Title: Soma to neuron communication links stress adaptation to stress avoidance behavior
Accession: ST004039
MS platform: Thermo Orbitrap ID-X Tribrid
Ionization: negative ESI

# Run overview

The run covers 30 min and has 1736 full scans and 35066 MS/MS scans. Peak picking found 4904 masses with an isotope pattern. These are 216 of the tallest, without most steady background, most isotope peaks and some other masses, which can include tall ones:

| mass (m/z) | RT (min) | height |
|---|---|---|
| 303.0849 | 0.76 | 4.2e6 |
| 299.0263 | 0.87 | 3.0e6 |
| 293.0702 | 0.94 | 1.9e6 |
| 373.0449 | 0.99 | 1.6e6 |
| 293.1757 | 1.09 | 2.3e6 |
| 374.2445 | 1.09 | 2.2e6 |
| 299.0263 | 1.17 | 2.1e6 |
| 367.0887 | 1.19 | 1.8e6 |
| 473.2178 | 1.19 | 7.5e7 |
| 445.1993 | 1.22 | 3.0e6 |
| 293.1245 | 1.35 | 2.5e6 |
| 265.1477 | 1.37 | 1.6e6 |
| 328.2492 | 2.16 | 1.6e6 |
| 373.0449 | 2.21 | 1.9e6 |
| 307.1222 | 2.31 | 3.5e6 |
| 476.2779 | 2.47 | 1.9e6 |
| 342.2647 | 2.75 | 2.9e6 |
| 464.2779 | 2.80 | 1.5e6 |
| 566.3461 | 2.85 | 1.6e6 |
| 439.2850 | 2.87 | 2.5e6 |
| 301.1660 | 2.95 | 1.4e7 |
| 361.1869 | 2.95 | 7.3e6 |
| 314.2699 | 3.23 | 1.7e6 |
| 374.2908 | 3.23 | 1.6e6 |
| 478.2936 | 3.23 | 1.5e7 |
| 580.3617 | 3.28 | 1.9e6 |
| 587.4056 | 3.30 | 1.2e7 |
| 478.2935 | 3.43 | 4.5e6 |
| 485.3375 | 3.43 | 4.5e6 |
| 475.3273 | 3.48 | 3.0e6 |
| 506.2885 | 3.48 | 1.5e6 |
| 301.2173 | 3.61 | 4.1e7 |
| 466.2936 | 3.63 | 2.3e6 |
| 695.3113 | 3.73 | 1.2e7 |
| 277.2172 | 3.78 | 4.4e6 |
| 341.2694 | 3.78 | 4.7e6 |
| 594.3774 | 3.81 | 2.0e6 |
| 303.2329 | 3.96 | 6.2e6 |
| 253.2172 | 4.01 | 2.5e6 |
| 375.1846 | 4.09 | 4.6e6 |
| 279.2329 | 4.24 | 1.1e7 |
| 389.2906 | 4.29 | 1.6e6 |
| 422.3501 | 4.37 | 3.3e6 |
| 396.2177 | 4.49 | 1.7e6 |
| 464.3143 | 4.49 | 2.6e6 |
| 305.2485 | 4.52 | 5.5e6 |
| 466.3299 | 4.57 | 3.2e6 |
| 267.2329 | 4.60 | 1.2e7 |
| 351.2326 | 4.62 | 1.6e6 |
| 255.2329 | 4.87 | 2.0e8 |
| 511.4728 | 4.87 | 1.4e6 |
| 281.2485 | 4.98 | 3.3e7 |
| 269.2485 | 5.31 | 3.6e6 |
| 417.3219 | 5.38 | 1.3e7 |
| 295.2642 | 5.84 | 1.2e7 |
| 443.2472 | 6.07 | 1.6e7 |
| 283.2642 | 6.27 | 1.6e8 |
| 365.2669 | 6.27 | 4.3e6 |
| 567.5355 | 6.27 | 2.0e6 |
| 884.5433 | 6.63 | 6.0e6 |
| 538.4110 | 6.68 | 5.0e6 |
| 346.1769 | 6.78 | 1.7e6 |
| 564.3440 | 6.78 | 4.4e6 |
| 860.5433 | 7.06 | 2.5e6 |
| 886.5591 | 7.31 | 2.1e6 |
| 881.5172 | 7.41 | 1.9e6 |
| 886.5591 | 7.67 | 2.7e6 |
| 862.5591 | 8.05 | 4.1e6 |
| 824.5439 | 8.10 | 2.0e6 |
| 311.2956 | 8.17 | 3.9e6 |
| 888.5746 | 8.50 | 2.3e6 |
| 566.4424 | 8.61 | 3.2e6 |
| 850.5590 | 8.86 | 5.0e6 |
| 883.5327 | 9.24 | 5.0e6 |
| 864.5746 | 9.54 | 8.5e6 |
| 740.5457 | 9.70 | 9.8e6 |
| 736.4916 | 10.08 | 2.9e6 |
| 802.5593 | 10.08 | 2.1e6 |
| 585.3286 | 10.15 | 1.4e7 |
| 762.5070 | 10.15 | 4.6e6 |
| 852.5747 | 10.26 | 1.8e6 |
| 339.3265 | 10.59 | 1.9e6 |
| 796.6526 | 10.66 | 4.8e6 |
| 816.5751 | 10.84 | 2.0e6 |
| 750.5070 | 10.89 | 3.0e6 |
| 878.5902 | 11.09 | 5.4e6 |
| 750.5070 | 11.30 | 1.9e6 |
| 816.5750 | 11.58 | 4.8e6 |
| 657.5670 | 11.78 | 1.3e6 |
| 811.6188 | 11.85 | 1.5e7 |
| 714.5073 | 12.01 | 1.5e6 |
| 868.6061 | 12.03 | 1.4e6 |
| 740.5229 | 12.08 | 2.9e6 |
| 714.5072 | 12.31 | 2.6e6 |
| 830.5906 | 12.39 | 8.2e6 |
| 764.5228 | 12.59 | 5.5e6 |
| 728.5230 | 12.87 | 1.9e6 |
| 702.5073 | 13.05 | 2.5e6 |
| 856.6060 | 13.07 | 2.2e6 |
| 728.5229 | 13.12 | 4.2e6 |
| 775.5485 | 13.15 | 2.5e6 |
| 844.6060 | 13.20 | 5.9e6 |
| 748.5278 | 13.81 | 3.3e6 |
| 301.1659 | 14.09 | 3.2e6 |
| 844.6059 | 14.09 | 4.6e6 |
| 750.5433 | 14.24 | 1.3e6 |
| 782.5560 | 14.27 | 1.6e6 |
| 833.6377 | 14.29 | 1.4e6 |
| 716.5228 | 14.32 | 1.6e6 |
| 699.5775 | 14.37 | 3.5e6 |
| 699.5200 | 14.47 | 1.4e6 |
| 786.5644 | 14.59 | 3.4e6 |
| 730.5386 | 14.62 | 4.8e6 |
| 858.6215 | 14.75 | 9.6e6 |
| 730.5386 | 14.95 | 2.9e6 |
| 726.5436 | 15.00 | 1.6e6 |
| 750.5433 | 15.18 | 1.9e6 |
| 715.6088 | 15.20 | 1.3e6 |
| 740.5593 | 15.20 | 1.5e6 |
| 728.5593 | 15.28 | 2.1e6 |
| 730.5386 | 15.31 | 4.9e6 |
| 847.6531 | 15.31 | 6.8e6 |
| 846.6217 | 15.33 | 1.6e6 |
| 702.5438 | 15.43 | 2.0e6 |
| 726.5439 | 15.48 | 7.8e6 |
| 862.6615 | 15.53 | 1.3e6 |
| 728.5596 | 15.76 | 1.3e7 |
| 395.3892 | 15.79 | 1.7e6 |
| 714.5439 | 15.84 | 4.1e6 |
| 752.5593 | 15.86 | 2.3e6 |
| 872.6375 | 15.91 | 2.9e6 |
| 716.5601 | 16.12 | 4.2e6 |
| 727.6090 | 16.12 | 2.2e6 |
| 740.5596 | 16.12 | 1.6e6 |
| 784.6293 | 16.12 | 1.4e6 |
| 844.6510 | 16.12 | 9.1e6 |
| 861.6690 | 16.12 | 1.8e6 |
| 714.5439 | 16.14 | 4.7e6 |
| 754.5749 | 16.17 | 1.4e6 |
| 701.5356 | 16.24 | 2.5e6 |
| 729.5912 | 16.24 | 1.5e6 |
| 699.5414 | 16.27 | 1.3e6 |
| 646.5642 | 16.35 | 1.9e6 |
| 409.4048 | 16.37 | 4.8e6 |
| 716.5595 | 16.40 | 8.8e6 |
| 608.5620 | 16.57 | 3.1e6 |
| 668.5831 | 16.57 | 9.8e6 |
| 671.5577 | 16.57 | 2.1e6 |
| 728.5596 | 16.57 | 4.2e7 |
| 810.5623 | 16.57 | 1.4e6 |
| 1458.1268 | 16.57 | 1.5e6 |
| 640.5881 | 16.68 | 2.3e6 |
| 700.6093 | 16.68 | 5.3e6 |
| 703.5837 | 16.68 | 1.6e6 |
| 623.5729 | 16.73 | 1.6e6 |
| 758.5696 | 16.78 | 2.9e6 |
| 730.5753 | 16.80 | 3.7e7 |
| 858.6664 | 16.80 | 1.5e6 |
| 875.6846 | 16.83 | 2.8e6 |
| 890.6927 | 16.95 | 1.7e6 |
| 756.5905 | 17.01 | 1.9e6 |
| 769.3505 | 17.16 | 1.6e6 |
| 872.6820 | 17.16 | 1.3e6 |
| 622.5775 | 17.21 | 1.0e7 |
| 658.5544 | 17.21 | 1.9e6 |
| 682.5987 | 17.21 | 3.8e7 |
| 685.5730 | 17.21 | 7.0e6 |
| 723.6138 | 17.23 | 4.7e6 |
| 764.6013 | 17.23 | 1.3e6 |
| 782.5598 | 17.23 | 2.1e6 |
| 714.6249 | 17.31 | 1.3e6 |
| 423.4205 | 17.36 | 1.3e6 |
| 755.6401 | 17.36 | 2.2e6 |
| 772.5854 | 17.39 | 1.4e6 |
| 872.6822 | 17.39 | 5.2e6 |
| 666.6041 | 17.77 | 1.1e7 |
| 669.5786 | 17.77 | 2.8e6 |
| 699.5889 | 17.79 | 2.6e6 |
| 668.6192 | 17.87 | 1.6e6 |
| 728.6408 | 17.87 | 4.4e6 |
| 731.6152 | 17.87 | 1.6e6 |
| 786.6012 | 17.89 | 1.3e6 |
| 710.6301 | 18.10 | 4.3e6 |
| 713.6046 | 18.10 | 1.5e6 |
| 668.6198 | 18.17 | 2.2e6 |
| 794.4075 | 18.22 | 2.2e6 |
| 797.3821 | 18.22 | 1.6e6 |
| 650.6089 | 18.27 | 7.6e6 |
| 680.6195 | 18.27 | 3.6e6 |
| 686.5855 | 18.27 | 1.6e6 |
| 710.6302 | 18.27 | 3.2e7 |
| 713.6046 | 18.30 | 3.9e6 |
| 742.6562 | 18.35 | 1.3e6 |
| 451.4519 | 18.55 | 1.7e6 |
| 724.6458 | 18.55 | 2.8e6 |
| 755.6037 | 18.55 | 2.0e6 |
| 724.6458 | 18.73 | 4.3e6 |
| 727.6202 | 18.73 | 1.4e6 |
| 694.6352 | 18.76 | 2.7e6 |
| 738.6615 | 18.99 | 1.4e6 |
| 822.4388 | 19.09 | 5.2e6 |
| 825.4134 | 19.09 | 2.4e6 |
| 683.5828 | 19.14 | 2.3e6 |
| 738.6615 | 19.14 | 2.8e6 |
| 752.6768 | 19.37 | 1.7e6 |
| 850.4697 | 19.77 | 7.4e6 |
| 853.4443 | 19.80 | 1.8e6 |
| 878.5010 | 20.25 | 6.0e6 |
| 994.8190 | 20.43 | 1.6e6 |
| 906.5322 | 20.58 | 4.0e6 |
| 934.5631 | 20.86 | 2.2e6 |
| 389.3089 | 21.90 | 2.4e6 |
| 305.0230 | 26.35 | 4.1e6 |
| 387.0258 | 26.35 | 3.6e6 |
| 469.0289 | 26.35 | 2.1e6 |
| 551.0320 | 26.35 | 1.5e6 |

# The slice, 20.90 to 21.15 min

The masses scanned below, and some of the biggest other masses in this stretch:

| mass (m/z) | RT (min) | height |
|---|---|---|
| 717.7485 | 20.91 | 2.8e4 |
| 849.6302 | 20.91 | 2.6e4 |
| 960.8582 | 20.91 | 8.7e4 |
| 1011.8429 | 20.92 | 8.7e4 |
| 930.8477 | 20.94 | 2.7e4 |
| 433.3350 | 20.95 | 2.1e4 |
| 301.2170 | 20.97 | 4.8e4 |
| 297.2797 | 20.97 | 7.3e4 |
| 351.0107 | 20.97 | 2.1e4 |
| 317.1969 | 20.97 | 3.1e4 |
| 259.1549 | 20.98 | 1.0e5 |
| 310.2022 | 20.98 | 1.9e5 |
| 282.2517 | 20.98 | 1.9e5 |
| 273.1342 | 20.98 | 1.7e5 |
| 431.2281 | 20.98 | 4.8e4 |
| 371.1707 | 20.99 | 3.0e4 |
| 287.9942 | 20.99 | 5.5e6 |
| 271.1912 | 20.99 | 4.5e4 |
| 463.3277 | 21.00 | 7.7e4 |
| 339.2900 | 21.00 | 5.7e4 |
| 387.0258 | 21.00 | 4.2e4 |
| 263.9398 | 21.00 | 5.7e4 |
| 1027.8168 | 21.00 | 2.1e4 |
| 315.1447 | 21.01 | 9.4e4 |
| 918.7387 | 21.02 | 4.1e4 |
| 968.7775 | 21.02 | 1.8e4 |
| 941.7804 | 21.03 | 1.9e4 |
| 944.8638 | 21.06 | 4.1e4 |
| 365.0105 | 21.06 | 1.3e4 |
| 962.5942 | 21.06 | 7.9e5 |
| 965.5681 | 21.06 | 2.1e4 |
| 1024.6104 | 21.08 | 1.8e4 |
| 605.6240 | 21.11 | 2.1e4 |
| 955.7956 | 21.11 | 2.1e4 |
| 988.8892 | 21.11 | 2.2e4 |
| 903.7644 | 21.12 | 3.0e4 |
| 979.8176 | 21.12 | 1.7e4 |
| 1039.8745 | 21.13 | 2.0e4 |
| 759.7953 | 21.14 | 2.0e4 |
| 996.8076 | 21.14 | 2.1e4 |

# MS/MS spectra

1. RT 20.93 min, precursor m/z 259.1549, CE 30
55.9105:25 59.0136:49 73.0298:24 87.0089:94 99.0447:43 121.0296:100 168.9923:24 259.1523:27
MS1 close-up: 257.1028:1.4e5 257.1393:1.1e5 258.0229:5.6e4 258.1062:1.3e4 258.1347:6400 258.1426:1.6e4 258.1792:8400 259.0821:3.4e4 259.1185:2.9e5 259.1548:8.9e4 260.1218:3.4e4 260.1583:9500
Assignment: The ion is C13H23O5-. Confidence 1.00.

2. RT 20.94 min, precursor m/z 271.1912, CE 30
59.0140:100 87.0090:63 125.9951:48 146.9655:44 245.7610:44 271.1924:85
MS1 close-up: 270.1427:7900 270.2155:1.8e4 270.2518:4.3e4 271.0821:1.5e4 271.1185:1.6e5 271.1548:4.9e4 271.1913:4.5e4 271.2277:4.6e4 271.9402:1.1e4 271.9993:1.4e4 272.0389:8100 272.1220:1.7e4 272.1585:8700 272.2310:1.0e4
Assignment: The ion is C15H27O4-. Confidence 0.93.

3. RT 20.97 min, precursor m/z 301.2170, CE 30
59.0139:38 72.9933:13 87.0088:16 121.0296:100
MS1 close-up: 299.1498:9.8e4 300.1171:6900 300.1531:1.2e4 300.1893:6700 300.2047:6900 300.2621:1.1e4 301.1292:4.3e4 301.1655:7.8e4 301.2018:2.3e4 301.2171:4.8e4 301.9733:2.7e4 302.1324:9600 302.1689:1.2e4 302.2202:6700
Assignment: Likely formula C20H30O2 ([M-H]-, ion C20H29O2-). This scan alone may not settle the call. Confidence 0.88. The spectrum may be mixed.

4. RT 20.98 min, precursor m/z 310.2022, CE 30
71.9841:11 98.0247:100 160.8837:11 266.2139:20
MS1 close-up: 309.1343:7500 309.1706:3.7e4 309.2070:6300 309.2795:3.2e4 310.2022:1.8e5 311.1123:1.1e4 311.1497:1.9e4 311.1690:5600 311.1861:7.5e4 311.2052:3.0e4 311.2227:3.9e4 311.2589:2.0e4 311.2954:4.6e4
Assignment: The ion is C17H28NO4-. Confidence 0.91.

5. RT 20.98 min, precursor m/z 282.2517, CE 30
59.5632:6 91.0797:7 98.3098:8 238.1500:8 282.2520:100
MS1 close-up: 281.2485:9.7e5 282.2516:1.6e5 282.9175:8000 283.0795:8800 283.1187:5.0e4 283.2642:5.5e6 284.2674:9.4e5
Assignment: Ion formula probably C18H33O2-. What was isolated is the M+1 isotope of that ion.

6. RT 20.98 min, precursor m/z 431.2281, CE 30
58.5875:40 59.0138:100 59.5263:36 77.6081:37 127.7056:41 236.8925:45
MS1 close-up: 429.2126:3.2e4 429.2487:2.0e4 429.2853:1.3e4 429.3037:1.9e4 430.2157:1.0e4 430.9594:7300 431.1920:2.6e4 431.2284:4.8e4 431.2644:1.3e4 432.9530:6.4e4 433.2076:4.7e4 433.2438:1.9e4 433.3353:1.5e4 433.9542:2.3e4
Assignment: Ion formula probably C21H35O9-. Another ion of the same compound would help confirm this. Some main peaks are unassigned, so the spectrum may be mixed.

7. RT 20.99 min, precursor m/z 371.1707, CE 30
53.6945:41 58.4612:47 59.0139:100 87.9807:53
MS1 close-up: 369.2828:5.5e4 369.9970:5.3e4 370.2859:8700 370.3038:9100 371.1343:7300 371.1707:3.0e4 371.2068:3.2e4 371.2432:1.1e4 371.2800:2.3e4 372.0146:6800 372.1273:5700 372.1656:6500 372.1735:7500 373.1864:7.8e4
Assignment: The ion is C18H27O8-. Another ion of the same compound would help confirm this. Confidence 0.91. The spectrum may be mixed.

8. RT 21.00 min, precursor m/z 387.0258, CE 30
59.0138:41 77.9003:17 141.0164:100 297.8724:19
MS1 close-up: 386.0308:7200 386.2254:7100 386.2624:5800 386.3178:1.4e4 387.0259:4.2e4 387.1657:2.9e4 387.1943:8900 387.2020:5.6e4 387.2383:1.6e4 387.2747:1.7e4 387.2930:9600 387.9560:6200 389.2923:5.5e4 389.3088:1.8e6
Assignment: Reads as salt cluster ion (C10H15O10Na4-). This scan alone may not settle the call. Confidence 0.85. The spectrum may be mixed.

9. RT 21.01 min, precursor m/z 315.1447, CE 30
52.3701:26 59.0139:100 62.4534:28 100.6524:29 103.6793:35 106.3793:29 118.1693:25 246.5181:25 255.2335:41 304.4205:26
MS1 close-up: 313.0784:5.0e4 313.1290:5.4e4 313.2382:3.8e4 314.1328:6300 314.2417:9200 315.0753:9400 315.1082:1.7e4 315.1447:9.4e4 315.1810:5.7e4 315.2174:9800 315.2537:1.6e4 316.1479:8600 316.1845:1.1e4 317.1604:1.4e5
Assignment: Ion formula probably C15H23O7-. This scan alone may not settle the call. Some main peaks are unassigned, so the spectrum may be mixed. The spectrum may be mixed.

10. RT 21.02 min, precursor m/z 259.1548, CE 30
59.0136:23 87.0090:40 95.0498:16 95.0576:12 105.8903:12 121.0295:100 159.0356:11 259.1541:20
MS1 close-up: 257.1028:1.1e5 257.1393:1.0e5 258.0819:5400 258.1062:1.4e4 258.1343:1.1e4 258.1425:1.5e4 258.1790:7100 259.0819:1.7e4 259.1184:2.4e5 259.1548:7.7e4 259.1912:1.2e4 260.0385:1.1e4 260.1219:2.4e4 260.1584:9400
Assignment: The ion is C13H23O5-. Confidence 0.99.

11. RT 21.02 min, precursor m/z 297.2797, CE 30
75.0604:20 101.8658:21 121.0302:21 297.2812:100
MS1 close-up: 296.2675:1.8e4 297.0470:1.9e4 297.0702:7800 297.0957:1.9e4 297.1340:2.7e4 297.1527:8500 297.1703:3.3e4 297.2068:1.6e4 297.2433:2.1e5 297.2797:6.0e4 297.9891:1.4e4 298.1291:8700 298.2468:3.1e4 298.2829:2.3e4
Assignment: Ion formula probably C19H37O2-. The spectrum may be mixed.

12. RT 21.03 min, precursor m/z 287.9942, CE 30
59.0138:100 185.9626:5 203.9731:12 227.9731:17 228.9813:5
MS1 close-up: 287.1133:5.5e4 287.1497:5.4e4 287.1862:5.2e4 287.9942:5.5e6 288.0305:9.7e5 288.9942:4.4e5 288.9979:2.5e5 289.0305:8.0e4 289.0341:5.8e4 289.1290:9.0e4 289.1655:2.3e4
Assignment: Precursor loses C2H4O2 to 227.9731. Candidate ion formulas, none certain: C8H8N3O5P2- 0.73; C6H11NO8PS- 0.18. Top candidate: [M-H]- of C8H9N3O5P2. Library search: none.

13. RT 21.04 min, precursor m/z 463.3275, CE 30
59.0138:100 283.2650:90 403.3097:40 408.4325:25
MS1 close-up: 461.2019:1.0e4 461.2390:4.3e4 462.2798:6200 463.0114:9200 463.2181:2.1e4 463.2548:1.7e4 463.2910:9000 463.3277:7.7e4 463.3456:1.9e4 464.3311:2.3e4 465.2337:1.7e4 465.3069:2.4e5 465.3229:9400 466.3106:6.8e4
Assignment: The ion is C24H47O8-. Another ion of the same compound would help confirm this. Confidence 0.94.

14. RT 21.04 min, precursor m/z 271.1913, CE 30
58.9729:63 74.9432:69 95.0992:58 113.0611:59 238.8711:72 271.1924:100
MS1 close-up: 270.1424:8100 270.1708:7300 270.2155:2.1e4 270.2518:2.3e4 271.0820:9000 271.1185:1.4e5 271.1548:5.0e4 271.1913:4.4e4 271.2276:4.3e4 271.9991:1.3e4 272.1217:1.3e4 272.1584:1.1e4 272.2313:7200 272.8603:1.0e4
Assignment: Ion formula probably C15H27O4-. The spectrum may be mixed.

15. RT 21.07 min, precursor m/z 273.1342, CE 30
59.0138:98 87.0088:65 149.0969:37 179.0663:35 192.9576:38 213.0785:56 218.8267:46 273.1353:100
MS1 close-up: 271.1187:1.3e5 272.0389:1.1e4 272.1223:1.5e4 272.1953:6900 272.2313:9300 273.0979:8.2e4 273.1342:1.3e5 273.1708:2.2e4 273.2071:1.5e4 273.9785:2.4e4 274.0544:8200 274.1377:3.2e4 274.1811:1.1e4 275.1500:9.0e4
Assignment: Ion formula probably C13H21O6-. This scan alone may not settle the call. Confidence 0.85.

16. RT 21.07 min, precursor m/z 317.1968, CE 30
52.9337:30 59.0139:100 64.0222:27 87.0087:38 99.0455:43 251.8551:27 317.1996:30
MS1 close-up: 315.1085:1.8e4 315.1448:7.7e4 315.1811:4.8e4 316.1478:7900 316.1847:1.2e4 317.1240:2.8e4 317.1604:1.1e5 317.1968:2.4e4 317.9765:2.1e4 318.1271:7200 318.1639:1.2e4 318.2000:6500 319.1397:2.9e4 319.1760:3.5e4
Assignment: The ion is C16H29O6-. Confidence 0.95.

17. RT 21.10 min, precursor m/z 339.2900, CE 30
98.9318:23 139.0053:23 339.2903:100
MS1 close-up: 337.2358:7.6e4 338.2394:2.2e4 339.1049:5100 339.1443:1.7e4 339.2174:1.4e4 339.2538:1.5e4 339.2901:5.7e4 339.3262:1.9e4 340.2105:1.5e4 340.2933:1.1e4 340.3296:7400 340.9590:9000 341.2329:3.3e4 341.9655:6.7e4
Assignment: Ion formula probably C21H39O3-. This scan alone may not settle the call. The spectrum may be mixed.

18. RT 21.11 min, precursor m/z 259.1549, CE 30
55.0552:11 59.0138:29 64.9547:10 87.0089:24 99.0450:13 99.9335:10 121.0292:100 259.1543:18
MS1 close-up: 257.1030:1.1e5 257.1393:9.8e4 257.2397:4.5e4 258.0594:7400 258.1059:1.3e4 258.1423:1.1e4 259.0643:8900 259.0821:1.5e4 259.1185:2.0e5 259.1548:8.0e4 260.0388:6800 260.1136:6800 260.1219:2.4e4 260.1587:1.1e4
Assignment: The ion is C13H23O5-. Confidence 1.00.

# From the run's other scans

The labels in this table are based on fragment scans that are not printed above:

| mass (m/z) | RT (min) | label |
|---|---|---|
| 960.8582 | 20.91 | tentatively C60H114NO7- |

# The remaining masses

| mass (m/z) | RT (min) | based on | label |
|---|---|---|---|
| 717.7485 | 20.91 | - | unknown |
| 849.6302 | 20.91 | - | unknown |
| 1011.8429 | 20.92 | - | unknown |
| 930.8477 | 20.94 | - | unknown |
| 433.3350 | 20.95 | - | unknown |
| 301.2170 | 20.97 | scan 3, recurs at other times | probably C20H30O2 [M-H]- (the spectrum may be mixed) (perhaps background, or a peak's tail) |
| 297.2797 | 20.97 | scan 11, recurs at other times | tentatively C19H37O2- (the spectrum may be mixed) (perhaps background, or a peak's tail) |
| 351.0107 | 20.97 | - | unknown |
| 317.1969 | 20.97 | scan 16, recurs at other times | C16H29O6- (perhaps background, or a peak's tail) |
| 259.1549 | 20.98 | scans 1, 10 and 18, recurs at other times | C13H23O5- (perhaps background, or a peak's tail) |
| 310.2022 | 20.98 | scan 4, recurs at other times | C17H28NO4- (perhaps background, or a peak's tail) |
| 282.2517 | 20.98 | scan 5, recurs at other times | perhaps an isotope peak of C18H33O2- (perhaps background, or a peak's tail) |
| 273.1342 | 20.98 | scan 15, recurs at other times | tentatively C13H21O6- (perhaps background, or a peak's tail) |
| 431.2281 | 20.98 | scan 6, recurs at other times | tentatively C21H35O9- (the spectrum may be mixed) (perhaps background, or a peak's tail) |
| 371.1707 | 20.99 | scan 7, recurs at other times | probably C18H27O8- (the spectrum may be mixed) (perhaps background, or a peak's tail) |
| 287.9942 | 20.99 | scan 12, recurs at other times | unknown (perhaps background, or a peak's tail) |
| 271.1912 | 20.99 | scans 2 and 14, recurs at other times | C15H27O4- (perhaps background, or a peak's tail) |
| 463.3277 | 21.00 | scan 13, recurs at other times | probably C24H47O8- (perhaps background, or a peak's tail) |
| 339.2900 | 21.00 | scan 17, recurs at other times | tentatively C21H39O3- (the spectrum may be mixed) (perhaps background, or a peak's tail) |
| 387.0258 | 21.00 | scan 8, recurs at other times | probably a salt cluster ion (perhaps background, or a peak's tail) |
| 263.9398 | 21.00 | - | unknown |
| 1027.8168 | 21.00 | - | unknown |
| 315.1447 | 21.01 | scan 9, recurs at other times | tentatively C15H23O7- (the spectrum may be mixed) (perhaps background, or a peak's tail) |
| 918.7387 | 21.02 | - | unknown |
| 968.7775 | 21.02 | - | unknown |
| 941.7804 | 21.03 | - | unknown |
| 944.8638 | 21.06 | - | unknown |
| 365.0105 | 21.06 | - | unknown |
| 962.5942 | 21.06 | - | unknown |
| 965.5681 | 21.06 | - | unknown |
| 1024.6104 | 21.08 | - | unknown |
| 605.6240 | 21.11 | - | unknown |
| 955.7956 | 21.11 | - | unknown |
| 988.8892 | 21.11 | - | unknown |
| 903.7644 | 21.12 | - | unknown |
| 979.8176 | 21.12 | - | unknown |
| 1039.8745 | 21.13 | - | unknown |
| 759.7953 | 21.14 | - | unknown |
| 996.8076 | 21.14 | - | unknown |